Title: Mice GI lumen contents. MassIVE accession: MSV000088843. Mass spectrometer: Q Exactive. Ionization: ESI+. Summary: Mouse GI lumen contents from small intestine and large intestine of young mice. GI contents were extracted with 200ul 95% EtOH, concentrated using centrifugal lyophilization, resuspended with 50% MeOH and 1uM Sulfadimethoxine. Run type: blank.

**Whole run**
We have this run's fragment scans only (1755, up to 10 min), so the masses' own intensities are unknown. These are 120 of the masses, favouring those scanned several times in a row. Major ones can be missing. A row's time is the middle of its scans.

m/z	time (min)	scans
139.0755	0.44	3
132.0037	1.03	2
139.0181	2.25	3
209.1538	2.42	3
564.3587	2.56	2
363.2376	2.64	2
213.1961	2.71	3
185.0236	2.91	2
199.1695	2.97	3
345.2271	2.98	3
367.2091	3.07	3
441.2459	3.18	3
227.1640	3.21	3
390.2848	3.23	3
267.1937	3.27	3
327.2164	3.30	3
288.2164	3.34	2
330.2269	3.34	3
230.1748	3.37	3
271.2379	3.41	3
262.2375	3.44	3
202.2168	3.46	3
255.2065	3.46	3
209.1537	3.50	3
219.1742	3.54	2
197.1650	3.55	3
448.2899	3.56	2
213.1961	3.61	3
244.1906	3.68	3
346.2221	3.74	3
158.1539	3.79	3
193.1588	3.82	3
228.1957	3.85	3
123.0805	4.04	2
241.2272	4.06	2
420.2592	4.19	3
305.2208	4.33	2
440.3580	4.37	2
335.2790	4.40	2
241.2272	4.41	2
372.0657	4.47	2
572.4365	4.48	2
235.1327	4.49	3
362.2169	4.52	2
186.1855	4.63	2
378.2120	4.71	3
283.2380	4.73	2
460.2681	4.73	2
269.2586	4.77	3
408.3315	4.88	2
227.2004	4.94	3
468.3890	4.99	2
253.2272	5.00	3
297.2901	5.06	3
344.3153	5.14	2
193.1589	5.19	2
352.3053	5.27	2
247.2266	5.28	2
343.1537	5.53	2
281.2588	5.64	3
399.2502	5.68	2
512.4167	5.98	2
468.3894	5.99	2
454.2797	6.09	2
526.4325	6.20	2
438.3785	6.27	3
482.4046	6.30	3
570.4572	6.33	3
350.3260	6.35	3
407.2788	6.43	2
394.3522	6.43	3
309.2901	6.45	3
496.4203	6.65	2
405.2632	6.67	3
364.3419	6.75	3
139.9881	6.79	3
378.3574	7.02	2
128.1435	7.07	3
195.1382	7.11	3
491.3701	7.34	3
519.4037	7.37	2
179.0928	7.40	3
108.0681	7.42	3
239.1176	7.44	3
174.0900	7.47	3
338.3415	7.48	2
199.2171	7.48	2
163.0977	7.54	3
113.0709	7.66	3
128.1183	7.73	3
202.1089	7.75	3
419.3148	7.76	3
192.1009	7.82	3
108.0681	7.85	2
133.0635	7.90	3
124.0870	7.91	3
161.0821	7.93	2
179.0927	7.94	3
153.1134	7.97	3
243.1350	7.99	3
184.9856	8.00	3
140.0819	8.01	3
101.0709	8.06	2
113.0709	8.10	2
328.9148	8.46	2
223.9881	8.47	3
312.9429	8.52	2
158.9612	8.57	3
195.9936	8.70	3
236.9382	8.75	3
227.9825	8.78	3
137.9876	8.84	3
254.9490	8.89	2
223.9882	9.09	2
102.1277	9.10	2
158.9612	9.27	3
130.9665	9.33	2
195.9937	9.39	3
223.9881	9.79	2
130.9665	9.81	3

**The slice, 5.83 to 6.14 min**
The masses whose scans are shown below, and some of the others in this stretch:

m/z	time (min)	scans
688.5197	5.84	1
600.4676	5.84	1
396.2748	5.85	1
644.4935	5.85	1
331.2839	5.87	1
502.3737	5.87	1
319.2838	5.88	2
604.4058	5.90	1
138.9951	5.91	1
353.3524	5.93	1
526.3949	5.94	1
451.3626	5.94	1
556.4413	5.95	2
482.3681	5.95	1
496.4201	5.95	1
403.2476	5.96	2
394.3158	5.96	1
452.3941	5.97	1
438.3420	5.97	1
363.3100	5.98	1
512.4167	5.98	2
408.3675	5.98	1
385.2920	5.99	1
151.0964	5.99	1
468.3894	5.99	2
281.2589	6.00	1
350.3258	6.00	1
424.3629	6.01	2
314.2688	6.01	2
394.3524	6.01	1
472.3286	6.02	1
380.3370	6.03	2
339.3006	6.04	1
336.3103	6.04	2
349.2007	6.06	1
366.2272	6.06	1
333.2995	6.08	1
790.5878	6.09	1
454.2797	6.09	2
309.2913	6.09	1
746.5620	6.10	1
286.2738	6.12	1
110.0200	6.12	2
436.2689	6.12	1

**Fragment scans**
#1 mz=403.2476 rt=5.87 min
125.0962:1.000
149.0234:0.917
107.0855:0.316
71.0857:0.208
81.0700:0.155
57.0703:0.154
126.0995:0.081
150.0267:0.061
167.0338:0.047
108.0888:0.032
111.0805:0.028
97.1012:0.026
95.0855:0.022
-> Likely formula C24H34O5 ([M+H]+, ion C24H35O5+). Confidence 0.86. Class: Benzene and substituted derivatives.

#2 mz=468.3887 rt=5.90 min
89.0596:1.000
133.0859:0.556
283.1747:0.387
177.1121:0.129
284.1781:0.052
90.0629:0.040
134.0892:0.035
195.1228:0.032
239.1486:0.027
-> Likely formula C24H50O7 ([M+NH4]+, ion C24H54NO7+). Confidence 0.90.
Chance of each structure for C24H50O7 [M+NH4]+:
  Hexaethylene glycol monododecyl ether, CCCCCCCCCCCCOCCOCCOCCOCCOCCOCCO (0.15)
  CCCCCCCCCCC(C)OCCOCCOCCOCCOCCOCCO (in silico) (0.05)
  CCCCCCCC(CCCC)OCCOCCOCCOCCOCCOCCO (0.04)
  something else (0.76)

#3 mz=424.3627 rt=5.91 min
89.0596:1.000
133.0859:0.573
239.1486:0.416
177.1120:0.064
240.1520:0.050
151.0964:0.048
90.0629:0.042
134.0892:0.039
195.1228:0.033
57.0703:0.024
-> Likely Laureth-5, CCCCCCCCCCCCOCCOCCOCCOCCOCCO or a close isomer (C22H46O6, [M+NH4]+). Confidence 0.78.
Chance of each structure for C22H46O6 [M+NH4]+:
  Laureth-5, CCCCCCCCCCCCOCCOCCOCCOCCOCCO (0.49)
  CCCCCCCCCCC(C)OCCOCCOCCOCCOCCO (0.17)
  CCCCCCCCCC(CC)OCCOCCOCCOCCOCCO (0.09)
  CCCCCCCC(CCCC)OCCOCCOCCOCCOCCO (0.04)
  something else (0.21)

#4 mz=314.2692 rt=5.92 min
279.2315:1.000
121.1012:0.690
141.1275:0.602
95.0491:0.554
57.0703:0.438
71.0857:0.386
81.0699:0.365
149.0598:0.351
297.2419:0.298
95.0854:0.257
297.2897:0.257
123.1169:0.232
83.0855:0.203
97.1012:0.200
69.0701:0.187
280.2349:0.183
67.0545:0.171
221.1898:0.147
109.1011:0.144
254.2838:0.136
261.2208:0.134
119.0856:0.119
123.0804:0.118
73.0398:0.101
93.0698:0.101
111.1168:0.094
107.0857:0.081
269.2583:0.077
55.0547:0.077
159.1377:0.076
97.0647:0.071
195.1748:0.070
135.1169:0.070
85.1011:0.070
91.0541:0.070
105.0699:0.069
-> Ion formula C18H36NO3+; adduct and structure open. Confidence 0.99.

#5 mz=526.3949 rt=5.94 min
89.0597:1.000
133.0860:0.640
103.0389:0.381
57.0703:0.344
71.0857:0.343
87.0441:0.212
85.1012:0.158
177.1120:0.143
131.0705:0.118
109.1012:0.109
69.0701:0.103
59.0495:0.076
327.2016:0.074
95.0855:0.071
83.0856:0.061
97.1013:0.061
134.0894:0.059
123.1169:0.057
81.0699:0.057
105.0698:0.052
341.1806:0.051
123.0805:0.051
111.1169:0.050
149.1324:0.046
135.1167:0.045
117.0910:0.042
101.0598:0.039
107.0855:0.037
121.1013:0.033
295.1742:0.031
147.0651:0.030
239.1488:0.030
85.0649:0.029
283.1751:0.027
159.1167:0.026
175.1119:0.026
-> Tentatively CCCCCCCCCCCCOCCOCCOCCOCCOCCOCCOCC(=O)O or a related isomer (C26H52O9, [M+NH4]+). Confidence 0.59. Class: Carboxylic acids and derivatives.

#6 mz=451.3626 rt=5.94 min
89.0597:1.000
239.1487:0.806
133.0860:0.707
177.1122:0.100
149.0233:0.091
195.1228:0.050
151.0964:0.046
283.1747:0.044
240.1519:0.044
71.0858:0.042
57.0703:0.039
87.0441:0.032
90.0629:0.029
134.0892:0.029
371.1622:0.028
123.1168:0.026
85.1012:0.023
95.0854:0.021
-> Elutes with scan 2, and the two masses fit one molecule, C24H50O7, as [M+NH4]+ there and [M+H]+ here. So this ion is probably C24H51O7+.
Chance of each structure for C24H50O7 [M+H]+:
  Hexaethylene glycol monododecyl ether, CCCCCCCCCCCCOCCOCCOCCOCCOCCOCCO (0.13)
  something else (0.87)

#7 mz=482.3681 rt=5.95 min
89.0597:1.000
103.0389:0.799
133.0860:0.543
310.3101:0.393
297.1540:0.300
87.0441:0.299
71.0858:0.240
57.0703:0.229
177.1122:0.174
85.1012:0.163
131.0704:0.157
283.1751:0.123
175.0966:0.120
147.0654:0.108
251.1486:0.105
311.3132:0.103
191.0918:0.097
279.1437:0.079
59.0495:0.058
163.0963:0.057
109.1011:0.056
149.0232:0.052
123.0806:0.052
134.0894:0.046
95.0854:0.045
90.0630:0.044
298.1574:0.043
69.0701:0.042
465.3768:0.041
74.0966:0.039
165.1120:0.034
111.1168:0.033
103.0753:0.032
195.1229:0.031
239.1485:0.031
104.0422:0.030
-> Likely formula C24H48O8 ([M+NH4]+, ion C24H52NO8+). Confidence 0.96.

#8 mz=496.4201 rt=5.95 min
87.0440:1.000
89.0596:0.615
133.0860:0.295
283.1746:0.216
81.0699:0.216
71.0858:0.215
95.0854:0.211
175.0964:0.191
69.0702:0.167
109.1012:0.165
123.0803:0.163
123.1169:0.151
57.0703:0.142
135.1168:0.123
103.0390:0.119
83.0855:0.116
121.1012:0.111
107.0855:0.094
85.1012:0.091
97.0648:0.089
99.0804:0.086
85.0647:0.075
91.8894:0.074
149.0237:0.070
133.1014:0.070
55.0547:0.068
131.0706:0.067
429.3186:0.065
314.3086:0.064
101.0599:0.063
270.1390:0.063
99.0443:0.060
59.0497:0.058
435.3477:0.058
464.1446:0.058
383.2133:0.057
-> Likely formula C26H54O7 ([M+NH4]+, ion C26H58NO7+). Confidence 0.75.
Chance of each structure for C26H54O7 [M+NH4]+:
  3,6,9,12,15,18-Hexaoxadotriacontan-1-ol, CCCCCCCCCCCCCCOCCOCCOCCOCCOCCOCCO (0.38)
  something else (0.62)

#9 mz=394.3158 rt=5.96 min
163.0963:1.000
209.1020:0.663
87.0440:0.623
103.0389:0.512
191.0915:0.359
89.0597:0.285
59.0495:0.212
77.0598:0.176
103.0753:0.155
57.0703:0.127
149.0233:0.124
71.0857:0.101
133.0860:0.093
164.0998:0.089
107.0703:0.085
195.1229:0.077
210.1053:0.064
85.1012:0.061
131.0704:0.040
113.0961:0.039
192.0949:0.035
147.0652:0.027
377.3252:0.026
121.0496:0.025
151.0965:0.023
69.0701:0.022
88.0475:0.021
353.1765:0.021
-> Likely formula C20H40O6 ([M+NH4]+, ion C20H44NO6+). Confidence 0.98.
Chance of each structure for C20H40O6 [M+NH4]+:
  CCCCCCCCCCCCOC(=O)COCCOCCOCCO (in silico) (0.10)
  2-[2-[2-(2-dodecoxyethoxy)ethoxy]ethoxy]acetic acid, CCCCCCCCCCCCOCCOCCOCCOCC(=O)O (0.04)
  something else (0.86)

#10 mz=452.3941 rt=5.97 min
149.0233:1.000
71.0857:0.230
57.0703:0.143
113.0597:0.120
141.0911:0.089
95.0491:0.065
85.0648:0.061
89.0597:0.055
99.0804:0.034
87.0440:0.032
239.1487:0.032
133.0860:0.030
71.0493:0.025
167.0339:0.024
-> Fragments with one fitting formula: 141.0911 C8H13O2+, 113.0597 C6H9O2+, 95.0491 C6H7O+, 71.0857 C5H11+, 57.0703 C4H9+.

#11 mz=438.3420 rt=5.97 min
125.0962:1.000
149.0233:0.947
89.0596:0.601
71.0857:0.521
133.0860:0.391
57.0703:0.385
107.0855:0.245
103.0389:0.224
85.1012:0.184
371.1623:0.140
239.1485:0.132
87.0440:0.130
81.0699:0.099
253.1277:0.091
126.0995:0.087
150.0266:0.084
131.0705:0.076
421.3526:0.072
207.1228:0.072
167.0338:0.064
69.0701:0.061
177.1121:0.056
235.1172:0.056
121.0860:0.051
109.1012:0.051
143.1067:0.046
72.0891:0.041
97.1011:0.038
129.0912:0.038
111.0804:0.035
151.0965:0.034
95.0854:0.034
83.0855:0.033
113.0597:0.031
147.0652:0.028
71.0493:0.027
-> Ion formula probably C22H48NO7+. Confidence 0.65.
Chance of each structure for C22H44O7 [M+NH4]+:
  3,6,9,12,15-Pentaoxaheptacosanoicacid, CCCCCCCCCCCCOCCOCCOCCOCCOCC(=O)O (0.17)
  CCCCCCCCCCCCOC(=O)COCCOCCOCCOCCO (in silico) (0.07)
  something else (0.76)

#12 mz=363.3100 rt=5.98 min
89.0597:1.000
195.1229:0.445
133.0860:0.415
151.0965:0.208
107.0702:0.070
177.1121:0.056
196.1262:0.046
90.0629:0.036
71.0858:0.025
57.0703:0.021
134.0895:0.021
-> Tentatively 3,6,9,12-Tetraoxatetracosan-1-ol, CCCCCCCCCCCCOCCOCCOCCOCCO or a related isomer (C20H42O5, [M+H]+). Confidence 0.50.

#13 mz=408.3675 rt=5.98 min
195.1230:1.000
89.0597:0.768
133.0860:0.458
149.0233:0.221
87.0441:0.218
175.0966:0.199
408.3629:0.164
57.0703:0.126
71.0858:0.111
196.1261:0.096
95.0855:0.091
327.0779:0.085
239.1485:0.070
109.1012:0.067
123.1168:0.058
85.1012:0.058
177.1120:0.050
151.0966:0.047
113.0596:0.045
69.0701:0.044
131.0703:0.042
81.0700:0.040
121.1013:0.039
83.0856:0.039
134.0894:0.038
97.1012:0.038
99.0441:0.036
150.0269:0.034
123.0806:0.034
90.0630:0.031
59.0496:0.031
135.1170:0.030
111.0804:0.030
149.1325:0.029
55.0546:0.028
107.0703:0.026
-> Fragments with one fitting formula: 133.0860 C6H13O3+, 89.0597 C4H9O2+, 87.0441 C4H7O2+, 71.0858 C5H11+, 57.0703 C4H9+. Commonly read as 133.0860 (polyethylene glycol unit), 89.0597 (polyethylene glycol unit), though other structures fit.

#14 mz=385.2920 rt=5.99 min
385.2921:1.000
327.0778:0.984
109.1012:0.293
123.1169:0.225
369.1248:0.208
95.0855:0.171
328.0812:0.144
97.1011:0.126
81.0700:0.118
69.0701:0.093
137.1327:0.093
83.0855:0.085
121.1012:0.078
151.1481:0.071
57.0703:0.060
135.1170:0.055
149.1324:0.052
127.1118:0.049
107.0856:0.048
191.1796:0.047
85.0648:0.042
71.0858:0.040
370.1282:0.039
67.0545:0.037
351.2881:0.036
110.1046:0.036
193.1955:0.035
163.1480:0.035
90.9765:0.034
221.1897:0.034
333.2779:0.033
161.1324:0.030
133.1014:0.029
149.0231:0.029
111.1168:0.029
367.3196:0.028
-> Comes out with scan 12, and the two masses fit one molecule, C20H42O5, as [M+H]+ there and [M+Na]+ here. The ion is then C20H42NaO5+.

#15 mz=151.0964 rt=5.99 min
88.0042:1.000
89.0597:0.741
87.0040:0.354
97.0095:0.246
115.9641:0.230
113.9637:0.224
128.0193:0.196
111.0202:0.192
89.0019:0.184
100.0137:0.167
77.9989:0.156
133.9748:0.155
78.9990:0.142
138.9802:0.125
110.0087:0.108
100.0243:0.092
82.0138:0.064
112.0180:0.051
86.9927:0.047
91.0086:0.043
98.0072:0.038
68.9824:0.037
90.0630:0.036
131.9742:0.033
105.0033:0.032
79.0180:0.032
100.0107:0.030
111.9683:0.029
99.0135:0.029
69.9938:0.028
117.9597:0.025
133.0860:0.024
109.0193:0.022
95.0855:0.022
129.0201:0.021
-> Ion formula C6H15O4+; adduct and structure open. Much of the strong signal is not assigned to this ion.

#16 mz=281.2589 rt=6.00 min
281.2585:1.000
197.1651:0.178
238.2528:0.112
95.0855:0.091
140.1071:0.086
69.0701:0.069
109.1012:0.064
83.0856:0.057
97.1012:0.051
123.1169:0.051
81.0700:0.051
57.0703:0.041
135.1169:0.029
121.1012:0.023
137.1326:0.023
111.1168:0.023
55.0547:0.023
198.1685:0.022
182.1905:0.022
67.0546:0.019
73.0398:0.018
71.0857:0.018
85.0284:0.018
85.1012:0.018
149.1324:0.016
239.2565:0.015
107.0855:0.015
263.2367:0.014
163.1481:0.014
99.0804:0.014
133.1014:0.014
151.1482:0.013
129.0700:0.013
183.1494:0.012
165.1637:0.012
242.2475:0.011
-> Mass differences fit HNCO to 238.2528. Ion formula probably C17H33N2O+. Confidence 0.64.

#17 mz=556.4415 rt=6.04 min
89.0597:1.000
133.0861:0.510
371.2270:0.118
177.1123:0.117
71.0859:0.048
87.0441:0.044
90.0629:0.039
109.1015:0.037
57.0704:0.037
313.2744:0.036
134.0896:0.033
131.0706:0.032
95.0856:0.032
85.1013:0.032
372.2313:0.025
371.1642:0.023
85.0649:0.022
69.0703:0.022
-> Likely Octaethylene glycol monododecyl ether, CCCCCCCCCCCCOCCOCCOCCOCCOCCOCCOCCOCCO or a close isomer (C28H58O9, [M+NH4]+). Confidence 0.71.

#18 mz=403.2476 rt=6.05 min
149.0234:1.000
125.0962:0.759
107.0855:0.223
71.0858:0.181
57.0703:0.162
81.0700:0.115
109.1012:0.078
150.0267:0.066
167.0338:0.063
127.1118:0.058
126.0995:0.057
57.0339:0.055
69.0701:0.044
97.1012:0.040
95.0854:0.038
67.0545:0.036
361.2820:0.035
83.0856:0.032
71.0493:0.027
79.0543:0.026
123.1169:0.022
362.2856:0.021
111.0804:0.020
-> Likely formula C24H34O5 ([M+H]+, ion C24H35O5+). Confidence 0.84. Class: Benzene and substituted derivatives.

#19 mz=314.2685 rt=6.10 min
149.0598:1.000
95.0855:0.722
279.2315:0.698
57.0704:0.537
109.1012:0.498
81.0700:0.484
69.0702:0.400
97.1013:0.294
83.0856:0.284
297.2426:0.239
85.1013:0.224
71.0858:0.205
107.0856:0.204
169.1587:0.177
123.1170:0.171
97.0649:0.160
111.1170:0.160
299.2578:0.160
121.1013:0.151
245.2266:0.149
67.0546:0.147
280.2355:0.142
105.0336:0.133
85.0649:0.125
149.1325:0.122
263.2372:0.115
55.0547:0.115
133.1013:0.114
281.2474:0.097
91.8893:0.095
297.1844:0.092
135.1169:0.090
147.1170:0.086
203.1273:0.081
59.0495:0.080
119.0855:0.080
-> Mass differences fit NH3 to 297.2426, H2O + NH3 to 279.2315. Ion formula C18H36NO3+; adduct and structure open. Confidence 1.00.

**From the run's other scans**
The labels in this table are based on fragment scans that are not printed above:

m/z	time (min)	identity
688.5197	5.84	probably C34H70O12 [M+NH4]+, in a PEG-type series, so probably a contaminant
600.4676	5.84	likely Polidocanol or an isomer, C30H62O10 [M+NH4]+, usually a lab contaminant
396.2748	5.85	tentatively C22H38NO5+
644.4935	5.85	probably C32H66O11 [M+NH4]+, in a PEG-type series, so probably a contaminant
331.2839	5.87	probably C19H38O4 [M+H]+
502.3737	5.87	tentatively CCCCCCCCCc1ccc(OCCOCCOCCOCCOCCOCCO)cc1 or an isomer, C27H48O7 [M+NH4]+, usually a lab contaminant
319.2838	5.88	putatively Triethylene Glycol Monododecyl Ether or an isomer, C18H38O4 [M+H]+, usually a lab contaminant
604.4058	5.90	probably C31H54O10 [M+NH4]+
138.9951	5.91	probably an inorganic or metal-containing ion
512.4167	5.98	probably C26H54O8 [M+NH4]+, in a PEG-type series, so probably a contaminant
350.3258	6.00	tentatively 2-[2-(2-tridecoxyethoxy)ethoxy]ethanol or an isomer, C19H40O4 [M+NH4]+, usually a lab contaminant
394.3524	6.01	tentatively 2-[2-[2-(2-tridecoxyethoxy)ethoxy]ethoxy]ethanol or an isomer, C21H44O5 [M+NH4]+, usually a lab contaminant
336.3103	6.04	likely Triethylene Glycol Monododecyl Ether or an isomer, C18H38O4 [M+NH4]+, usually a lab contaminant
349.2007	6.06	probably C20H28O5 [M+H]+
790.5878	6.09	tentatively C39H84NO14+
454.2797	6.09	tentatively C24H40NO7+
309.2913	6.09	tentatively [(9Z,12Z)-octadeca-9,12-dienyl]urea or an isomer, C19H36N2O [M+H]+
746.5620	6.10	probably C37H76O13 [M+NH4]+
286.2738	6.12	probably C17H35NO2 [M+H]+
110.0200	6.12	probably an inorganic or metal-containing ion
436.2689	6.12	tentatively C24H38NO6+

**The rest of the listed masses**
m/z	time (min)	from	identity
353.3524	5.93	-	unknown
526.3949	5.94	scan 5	tentatively CCCCCCCCCCCCOCCOCCOCCOCCOCCOCCOCC(=O)O or an isomer, C26H52O9 [M+NH4]+, usually a lab contaminant
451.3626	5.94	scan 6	probably C24H50O7 [M+H]+
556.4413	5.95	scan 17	likely Octaethylene glycol monododecyl ether or an isomer, C28H58O9 [M+NH4]+, usually a lab contaminant
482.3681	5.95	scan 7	probably C24H48O8 [M+NH4]+, in a PEG-type series, so probably a contaminant
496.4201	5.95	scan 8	probably C26H54O7 [M+NH4]+
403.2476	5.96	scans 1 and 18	probably C24H34O5 [M+H]+
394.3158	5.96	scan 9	probably C20H40O6 [M+NH4]+, in a PEG-type series, so probably a contaminant
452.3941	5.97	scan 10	unknown
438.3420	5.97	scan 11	tentatively C22H48NO7+, in a PEG-type series, so probably a contaminant
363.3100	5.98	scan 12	tentatively 3,6,9,12-Tetraoxatetracosan-1-ol or an isomer, C20H42O5 [M+H]+, usually a lab contaminant
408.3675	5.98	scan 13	unknown
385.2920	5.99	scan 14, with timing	probably [M+Na]+ of the molecule that gives 363.3100 (tentatively 3,6,9,12-Tetraoxatetracosan-1-ol or an isomer), usually a lab contaminant
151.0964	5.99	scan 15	probably C6H15O4+ (the spectrum may be mixed)
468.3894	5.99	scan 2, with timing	probably [M+NH4]+ of the molecule that gives 451.3626 (C24H50O7)
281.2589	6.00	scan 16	tentatively C17H33N2O+
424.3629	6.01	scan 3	likely Laureth-5 or an isomer, C22H46O6 [M+NH4]+, usually a lab contaminant
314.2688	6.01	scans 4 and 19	C18H36NO3+
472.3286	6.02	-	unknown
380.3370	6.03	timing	probably [M+NH4]+ of the molecule that gives 363.3100 (tentatively 3,6,9,12-Tetraoxatetracosan-1-ol or an isomer), usually a lab contaminant
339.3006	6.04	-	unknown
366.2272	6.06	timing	probably [M+NH4]+ of the molecule that gives 349.2007 (C20H28O5)
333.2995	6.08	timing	probably [M+H]+ of the molecule that gives 350.3258 (tentatively 2-[2-(2-tridecoxyethoxy)ethoxy]ethanol or an isomer), usually a lab contaminant

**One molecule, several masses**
- At 5.94 min, 2 masses probably come from one molecule, C24H50O7: 451.3626 [M+H]+ and 468.3894 [M+NH4]+.
- At 5.98 min, 3 masses probably come from one molecule, tentatively 3,6,9,12-Tetraoxatetracosan-1-ol or an isomer (C20H42O5), usually a lab contaminant: 363.3100 [M+H]+, 385.2920 [M+Na]+ and 380.3370 [M+NH4]+.
- At 6.00 min, 2 masses probably come from one molecule, tentatively 2-[2-(2-tridecoxyethoxy)ethoxy]ethanol or an isomer (C19H40O4), usually a lab contaminant: 350.3258 [M+NH4]+ and 333.2995 [M+H]+.
- At 6.06 min, 2 masses probably come from one molecule, C20H28O5: 349.2007 [M+H]+ and 366.2272 [M+NH4]+.